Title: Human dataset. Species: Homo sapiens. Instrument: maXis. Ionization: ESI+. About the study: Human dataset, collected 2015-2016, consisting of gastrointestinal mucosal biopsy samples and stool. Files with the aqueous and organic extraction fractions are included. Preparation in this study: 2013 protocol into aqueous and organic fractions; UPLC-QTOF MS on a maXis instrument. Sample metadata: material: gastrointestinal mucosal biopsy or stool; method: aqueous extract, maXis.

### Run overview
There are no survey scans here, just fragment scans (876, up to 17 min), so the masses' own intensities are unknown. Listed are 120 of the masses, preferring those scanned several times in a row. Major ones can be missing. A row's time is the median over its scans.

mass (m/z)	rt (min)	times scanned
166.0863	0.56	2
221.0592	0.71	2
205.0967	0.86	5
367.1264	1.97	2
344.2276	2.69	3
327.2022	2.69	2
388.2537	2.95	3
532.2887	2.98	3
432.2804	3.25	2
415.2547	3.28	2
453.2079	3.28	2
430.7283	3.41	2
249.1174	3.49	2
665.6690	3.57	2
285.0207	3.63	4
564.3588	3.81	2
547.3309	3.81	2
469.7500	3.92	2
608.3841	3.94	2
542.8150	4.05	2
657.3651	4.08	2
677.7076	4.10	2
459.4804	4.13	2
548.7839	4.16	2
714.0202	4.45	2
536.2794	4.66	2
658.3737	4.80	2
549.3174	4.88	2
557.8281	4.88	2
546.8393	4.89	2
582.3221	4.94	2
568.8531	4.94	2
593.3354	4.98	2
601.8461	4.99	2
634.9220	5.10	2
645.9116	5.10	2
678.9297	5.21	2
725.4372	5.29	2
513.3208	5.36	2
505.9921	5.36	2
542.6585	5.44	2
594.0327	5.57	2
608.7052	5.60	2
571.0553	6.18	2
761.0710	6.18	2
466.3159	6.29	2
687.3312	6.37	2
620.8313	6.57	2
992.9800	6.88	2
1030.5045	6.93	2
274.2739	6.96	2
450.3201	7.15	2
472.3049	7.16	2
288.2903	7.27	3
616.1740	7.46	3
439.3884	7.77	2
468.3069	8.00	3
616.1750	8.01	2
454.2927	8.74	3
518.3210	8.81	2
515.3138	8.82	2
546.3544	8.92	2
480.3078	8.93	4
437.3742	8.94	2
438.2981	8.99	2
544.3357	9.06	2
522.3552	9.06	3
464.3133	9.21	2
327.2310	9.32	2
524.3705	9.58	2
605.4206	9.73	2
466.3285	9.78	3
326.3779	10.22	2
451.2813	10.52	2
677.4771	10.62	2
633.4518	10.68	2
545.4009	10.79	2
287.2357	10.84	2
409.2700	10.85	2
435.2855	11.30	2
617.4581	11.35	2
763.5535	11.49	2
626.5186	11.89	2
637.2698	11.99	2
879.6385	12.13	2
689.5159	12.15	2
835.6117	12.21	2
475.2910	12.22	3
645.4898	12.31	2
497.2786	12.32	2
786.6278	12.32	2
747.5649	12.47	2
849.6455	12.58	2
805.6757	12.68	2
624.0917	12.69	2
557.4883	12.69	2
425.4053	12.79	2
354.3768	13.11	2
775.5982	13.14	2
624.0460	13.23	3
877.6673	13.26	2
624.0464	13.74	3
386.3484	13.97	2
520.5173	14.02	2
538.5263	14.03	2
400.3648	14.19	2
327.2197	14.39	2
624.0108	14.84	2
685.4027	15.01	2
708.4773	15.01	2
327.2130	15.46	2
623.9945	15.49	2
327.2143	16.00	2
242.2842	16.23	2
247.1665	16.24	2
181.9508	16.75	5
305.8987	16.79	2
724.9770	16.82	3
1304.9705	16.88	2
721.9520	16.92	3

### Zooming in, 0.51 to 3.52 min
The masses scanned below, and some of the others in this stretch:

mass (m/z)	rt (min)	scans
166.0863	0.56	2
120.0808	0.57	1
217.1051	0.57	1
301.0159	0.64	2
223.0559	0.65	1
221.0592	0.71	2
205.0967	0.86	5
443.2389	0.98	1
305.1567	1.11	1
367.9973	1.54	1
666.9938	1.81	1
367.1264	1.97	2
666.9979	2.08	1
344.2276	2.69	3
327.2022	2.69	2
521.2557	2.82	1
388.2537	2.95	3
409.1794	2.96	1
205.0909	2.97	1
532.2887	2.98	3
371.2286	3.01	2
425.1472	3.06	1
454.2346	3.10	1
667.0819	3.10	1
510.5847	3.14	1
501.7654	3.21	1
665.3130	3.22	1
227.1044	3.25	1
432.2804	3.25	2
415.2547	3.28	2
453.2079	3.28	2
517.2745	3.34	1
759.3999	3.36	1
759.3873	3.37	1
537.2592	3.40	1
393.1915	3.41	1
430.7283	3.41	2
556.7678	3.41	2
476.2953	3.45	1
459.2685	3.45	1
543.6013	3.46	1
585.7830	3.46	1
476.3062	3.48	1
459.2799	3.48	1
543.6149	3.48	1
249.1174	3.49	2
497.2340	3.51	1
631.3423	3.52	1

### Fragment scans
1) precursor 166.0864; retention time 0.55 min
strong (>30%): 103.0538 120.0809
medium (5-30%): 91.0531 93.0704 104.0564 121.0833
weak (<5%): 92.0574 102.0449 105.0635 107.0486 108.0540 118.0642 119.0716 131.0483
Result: Losses from the precursor: CH2O2 to 120.0809. Assigned ions: 120.0809 C8H10N+, 103.0538 C8H7+. Tentatively Phenylalanine, NC(Cc1ccccc1)C(=O)O (C9H11NO2, [M+H]+).
Candidates for C9H11NO2 [M+H]+, with the chance of each: Phenylalanine, NC(Cc1ccccc1)C(=O)O, p=67%; other, p=33%

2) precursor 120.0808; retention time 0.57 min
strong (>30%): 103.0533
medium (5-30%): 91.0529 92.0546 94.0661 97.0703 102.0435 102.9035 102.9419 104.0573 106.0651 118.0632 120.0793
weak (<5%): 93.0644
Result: Losses from the precursor: NH3 to 103.0533. The ion is C8H10N+. This scan alone may not settle the call.

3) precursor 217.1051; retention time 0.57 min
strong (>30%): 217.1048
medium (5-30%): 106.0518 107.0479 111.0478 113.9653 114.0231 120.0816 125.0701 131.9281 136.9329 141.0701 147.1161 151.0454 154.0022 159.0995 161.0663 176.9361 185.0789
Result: Losses from the precursor: CH4O to 185.0789. By mass alone: 147.1161 C11H15+, 141.0701 C11H9+, 120.0816 C8H10N+. Formula: undetermined. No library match.

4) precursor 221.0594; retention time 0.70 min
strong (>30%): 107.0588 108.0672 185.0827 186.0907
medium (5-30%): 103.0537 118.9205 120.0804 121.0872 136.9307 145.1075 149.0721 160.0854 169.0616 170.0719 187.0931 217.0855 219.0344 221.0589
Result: Losses from the precursor: HCl to 185.0827. Assigned product ions: 185.0827 C10H9N4+, 107.0588 C6H7N2+. Ion C10H10ClN4+, likely [M+H]+ of C10H9ClN4; structure open.
Candidates for C10H9ClN4 [M+H]+, with the chance of each: 4-N-(6-chloropyridazin-3-yl)benzene-1,4-diamine, Nc1ccc(Nc2ccc(Cl)nn2)cc1, p=22%; other, p=78%

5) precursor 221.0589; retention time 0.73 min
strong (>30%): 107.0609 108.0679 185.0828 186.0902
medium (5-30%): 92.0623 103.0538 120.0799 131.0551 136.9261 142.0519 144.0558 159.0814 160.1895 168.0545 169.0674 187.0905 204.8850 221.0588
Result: Losses from the precursor: HCl to 185.0828. Tentative composition C10H10ClN4+.
Candidates for C10H9ClN4 [M+H]+, with the chance of each: Cc1cc2cc3n(c2nn1)N=C(Cl)CC3, p=10%; other, p=90%

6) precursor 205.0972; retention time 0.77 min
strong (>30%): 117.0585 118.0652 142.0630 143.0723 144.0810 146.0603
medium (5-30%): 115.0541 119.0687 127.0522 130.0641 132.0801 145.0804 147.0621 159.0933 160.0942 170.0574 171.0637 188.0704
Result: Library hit: Tryptophan; C11H12N2O2; [M+H]+; NC(Cc1c[nH]c2ccccc12)C(=O)O.

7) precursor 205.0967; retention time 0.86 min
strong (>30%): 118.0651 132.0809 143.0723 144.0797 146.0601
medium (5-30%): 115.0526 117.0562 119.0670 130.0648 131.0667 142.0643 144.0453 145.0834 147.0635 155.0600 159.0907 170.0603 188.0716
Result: [M+H]+, C11H12N2O2, NC(Cc1c[nH]c2ccccc12)C(=O)O, Tryptophan [level 2]

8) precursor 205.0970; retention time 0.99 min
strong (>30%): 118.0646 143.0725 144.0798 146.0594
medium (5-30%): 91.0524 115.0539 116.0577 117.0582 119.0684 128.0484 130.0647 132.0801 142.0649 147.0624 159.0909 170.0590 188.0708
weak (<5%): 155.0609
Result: Assigned product ions: 170.0590 C11H8NO+, 146.0594 C9H8NO+, 144.0798 C10H10N+, 132.0801 C9H10N+, 118.0646 C8H8N+, 115.0539 C9H7+. [M+H]+, C11H12N2O2, NC(Cc1c[nH]c2ccccc12)C(=O)O, Tryptophan [level 2]

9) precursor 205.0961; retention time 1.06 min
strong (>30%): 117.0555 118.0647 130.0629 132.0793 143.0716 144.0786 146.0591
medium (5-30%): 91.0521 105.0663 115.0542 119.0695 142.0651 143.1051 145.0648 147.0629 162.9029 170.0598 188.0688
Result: C11H12N2O2, [M+H]+: Tryptophan or an isomer (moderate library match). NC(Cc1c[nH]c2ccccc12)C(=O)O

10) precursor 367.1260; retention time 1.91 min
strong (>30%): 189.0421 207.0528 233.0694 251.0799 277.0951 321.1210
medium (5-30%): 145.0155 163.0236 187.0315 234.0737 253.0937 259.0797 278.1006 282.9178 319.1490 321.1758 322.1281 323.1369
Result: Losses from the precursor: CO2 to 323.1369, CH2O2 to 321.1210. Formula candidates: C13H24N2O8P+, score 0.09. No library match.

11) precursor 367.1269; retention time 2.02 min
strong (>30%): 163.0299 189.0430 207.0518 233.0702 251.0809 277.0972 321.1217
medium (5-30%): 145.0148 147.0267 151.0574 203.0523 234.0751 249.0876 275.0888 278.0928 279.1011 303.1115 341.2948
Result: Losses from the precursor: CH2O2 to 321.1217, CH2O2 + H2O to 303.1115. Peaks explained: 321.1217 C19H17N2O3+, 303.1115 C19H15N2O2+, 277.0972 C17H13N2O2+, 275.0888 C15H15O5+, 251.0809 C15H11N2O2+, 233.0702 C15H9N2O+. Tentative composition C20H19N2O5+.

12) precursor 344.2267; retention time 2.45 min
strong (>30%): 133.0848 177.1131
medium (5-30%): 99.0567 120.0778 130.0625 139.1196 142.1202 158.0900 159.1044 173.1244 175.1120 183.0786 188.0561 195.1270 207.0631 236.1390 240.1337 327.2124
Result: Tentatively heptaethylene glycol, OCCOCCOCCOCCOCCOCCOCCO (C14H30O8, [M+NH4]+).
Candidates for C14H30O8 [M+NH4]+, with the chance of each: heptaethylene glycol, OCCOCCOCCOCCOCCOCCOCCO, p=58%; other, p=42%

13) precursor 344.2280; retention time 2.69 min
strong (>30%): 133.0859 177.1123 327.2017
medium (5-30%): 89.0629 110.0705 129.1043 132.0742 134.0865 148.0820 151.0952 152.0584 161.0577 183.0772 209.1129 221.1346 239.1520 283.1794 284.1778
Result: Losses from the precursor: NH3 to 327.2017. Tentatively heptaethylene glycol, OCCOCCOCCOCCOCCOCCOCCO (C14H30O8, [M+NH4]+). This scan alone may not settle the call.
Candidates for C14H30O8 [M+NH4]+, with the chance of each: heptaethylene glycol, OCCOCCOCCOCCOCCOCCOCCO, p=54%; other, p=46%

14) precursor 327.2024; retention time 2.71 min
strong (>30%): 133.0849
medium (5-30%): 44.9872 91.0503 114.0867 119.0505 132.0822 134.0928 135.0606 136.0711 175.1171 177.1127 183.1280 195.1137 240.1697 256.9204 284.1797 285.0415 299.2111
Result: This mass peaks at the same time as that of scan 12, and the two masses fit one molecule, C14H30O8, as [M+NH4]+ there and [M+H]+ here. Tentatively heptaethylene glycol, OCCOCCOCCOCCOCCOCCOCCO (C14H30O8, [M+H]+). This scan alone may not settle the call.
Candidates for C14H30O8 [M+H]+, with the chance of each: heptaethylene glycol, OCCOCCOCCOCCOCCOCCOCCO, p=54%; CCOC(O)COCCOCCOCCOCCOCCO, p=4%; other, p=42%

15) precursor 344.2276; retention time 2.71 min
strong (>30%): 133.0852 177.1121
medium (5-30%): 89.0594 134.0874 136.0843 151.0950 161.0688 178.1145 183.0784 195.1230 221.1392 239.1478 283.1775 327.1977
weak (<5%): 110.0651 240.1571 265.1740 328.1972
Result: Tentatively heptaethylene glycol, OCCOCCOCCOCCOCCOCCOCCO (C14H30O8, [M+NH4]+).
Candidates for C14H30O8 [M+NH4]+, with the chance of each: heptaethylene glycol, OCCOCCOCCOCCOCCOCCOCCO, p=58%; other, p=42%

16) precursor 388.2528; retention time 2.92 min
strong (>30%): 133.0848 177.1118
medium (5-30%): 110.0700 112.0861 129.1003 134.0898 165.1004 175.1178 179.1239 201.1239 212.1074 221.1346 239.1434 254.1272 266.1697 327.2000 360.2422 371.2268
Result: Losses from the precursor: NH3 to 371.2268. [M+NH4]+ of C16H34O9, probably Octaethylene glycol, OCCOCCOCCOCCOCCOCCOCCOCCO. This scan alone may not settle the call.
Candidates for C16H34O9 [M+NH4]+, with the chance of each: Octaethylene glycol, OCCOCCOCCOCCOCCOCCOCCOCCO, p=76%; other, p=24%

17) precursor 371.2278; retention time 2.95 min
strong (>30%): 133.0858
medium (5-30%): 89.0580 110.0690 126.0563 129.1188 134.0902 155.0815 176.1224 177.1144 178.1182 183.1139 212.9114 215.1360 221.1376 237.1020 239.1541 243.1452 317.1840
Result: Elutes with scan 16, and together they fit one molecule, C16H34O9, as [M+NH4]+ there and [M+H]+ here. That would make the ion C16H35O9+.

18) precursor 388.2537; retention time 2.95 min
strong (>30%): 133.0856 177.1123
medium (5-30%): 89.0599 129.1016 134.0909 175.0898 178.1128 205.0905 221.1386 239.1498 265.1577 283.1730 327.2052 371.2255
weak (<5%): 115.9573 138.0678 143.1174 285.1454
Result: Losses from the precursor: NH3 to 371.2255. [M+NH4]+ of C16H34O9, probably Octaethylene glycol, OCCOCCOCCOCCOCCOCCOCCOCCO. This scan alone may not settle the call.
Candidates for C16H34O9 [M+NH4]+, with the chance of each: Octaethylene glycol, OCCOCCOCCOCCOCCOCCOCCOCCO, p=79%; other, p=21%

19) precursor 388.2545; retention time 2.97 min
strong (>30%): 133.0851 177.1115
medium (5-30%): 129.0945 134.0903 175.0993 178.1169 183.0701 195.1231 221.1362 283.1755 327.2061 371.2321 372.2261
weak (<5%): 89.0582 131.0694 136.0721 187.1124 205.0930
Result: [M+NH4]+ of C16H34O9, probably Octaethylene glycol, OCCOCCOCCOCCOCCOCCOCCOCCO.
Candidates for C16H34O9 [M+NH4]+, with the chance of each: Octaethylene glycol, OCCOCCOCCOCCOCCOCCOCCOCCO, p=86%; other, p=14%

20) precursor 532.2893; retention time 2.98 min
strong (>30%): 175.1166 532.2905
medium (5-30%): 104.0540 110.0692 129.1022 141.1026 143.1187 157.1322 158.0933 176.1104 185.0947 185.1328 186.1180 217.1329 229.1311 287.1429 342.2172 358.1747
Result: By mass alone: 143.1187 C7H15N2O+, 141.1026 C7H13N2O+. Formula: undetermined. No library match.

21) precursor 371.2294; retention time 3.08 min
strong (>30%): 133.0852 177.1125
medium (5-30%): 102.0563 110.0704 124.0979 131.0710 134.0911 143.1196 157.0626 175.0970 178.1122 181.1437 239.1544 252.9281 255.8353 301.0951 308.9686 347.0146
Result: Appears at about the same time as scan 16, and together they fit one molecule, C16H34O9, as [M+NH4]+ there and [M+H]+ here. The ion is then C16H35O9+.

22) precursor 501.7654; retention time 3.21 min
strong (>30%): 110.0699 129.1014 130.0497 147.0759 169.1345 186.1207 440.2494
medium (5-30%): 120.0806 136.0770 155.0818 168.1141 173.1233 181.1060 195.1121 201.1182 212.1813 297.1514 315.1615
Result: By mass alone: 169.1345 C9H17N2O+, 130.0497 C5H8NO3+, 120.0806 C8H10N+. Formula: undetermined. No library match.

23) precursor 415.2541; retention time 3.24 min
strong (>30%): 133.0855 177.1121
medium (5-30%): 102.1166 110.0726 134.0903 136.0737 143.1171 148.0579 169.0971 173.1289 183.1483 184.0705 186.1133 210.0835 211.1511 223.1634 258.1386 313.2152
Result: [M+H]+ of C18H38O10, probably Nonaethylene glycol, OCCOCCOCCOCCOCCOCCOCCOCCOCCO. This scan alone may not settle the call.
Candidates for C18H38O10 [M+H]+, with the chance of each: Nonaethylene glycol, OCCOCCOCCOCCOCCOCCOCCOCCOCCO, p=76%; other, p=24%

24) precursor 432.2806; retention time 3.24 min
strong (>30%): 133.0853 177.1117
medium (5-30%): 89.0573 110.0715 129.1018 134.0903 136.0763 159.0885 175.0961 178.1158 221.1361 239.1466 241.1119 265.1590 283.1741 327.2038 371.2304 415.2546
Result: Appears at about the same time as scan 23, and together they fit one molecule, C18H38O10, as [M+H]+ there and [M+NH4]+ here. Losses from the precursor: NH3 to 415.2546. [M+NH4]+ of C18H38O10, probably Nonaethylene glycol, OCCOCCOCCOCCOCCOCCOCCOCCOCCO.
Candidates for C18H38O10 [M+NH4]+, with the chance of each: Nonaethylene glycol, OCCOCCOCCOCCOCCOCCOCCOCCOCCO, p=74%; other, p=26%

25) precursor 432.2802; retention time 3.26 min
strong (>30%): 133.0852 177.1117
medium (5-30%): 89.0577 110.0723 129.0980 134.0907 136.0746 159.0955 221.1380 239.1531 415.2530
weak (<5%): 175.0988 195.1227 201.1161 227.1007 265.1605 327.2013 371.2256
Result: Comes out with scan 23, and together they fit one molecule, C18H38O10, as [M+H]+ there and [M+NH4]+ here. Losses from the precursor: NH3 to 415.2530. [M+NH4]+ of C18H38O10, probably Nonaethylene glycol, OCCOCCOCCOCCOCCOCCOCCOCCOCCO. Class: Organooxygen compounds.
Candidates for C18H38O10 [M+NH4]+, with the chance of each: Nonaethylene glycol, OCCOCCOCCOCCOCCOCCOCCOCCOCCO, p=75%; other, p=25%

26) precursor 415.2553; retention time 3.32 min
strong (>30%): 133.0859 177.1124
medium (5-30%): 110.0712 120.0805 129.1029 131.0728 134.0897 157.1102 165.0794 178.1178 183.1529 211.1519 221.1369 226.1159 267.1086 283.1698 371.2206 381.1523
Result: By mass alone: 120.0805 C8H10N+. Formula: undetermined. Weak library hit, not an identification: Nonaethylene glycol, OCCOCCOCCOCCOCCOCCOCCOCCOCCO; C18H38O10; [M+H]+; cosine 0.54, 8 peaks.

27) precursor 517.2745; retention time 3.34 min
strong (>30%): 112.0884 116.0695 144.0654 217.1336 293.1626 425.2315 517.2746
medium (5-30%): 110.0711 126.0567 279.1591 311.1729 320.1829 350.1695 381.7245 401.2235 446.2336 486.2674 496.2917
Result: By mass alone: 144.0654 C6H10NO3+, 116.0695 C5H10NO2+. Formula: undetermined. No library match.

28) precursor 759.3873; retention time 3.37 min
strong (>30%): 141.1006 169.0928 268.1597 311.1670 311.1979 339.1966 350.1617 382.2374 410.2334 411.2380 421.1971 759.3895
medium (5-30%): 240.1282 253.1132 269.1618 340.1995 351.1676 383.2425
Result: Formula: undetermined. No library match.

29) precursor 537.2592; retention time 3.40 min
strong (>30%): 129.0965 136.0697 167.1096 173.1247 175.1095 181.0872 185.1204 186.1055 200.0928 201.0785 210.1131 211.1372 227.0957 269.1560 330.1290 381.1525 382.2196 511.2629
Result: Formula: undetermined. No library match.

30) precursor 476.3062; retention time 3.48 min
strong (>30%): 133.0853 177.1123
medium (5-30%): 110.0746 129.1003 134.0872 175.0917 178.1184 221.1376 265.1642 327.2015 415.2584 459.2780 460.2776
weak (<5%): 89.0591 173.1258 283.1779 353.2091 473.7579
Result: Losses from the precursor: NH3 to 459.2780. [M+NH4]+ of C20H42O11, probably decaethylene glycol, OCCOCCOCCOCCOCCOCCOCCOCCOCCOCCO.
Candidates for C20H42O11 [M+NH4]+, with the chance of each: decaethylene glycol, OCCOCCOCCOCCOCCOCCOCCOCCOCCOCCO, p=73%; other, p=27%

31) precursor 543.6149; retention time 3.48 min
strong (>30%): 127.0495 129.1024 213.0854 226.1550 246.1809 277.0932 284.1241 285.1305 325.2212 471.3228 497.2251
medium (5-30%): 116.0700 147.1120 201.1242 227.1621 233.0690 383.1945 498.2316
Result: By mass alone: 116.0700 C5H10NO2+. Formula: undetermined. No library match.

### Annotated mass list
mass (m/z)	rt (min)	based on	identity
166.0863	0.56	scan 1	tentatively Phenylalanine, C9H11NO2 [M+H]+
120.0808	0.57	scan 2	probably C8H10N+
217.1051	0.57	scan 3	not assigned
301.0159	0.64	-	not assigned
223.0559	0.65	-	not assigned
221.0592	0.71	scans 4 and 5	probably C10H9ClN4 [M+H]+
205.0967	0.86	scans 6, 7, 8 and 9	putatively Tryptophan, C11H12N2O2 [M+H]+
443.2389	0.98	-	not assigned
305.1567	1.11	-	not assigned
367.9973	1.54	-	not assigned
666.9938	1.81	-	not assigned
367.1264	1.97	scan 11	tentatively C20H19N2O5+
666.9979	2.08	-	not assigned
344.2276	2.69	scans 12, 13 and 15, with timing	probably [M+NH4]+ of the molecule that gives 327.2022 (tentatively heptaethylene glycol), usually a lab contaminant
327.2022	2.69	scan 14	tentatively heptaethylene glycol, C14H30O8 [M+H]+, usually a lab contaminant
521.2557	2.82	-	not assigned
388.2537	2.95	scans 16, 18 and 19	likely Octaethylene glycol, C16H34O9 [M+NH4]+, usually a lab contaminant
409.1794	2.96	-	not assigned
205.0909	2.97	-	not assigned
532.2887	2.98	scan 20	not assigned
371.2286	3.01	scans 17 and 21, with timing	probably [M+H]+ of the molecule that gives 388.2537 (likely Octaethylene glycol), usually a lab contaminant
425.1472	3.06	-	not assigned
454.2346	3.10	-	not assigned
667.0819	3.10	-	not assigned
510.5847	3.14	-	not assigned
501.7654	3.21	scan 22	not assigned
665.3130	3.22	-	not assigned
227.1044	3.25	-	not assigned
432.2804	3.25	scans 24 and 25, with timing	probably [M+NH4]+ of the molecule that gives 415.2547 (likely Nonaethylene glycol), usually a lab contaminant
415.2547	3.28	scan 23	likely Nonaethylene glycol, C18H38O10 [M+H]+, usually a lab contaminant
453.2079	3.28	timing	probably [M+K]+ of the molecule that gives 415.2547 (likely Nonaethylene glycol), usually a lab contaminant
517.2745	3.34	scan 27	not assigned
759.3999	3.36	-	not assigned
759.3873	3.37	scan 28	not assigned
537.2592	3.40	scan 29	not assigned
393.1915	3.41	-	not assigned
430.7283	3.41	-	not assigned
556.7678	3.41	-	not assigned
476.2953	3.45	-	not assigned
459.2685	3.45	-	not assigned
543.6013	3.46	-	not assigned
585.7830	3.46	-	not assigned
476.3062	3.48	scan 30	likely decaethylene glycol, C20H42O11 [M+NH4]+, usually a lab contaminant
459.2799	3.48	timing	probably [M+H]+ of the molecule that gives 476.3062 (likely decaethylene glycol), usually a lab contaminant
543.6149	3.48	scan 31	not assigned
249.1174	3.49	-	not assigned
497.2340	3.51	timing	probably [M+K]+ of the molecule that gives 476.3062 (likely decaethylene glycol), usually a lab contaminant
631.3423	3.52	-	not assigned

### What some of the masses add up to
- At 2.69 min, 2 masses probably come from one molecule, tentatively heptaethylene glycol (C14H30O8), usually a lab contaminant: 327.2022 [M+H]+ and 344.2276 [M+NH4]+.
- At 2.95 min, 2 masses probably come from one molecule, likely Octaethylene glycol (C16H34O9), usually a lab contaminant: 388.2537 [M+NH4]+ and 371.2286 [M+H]+.
- At 3.28 min, 3 masses probably come from one molecule, likely Nonaethylene glycol (C18H38O10), usually a lab contaminant: 415.2547 [M+H]+, 432.2804 [M+NH4]+ and 453.2079 [M+K]+.
- At 3.48 min, 3 masses probably come from one molecule, likely decaethylene glycol (C20H42O11), usually a lab contaminant: 476.3062 [M+NH4]+, 459.2799 [M+H]+ and 497.2340 [M+K]+.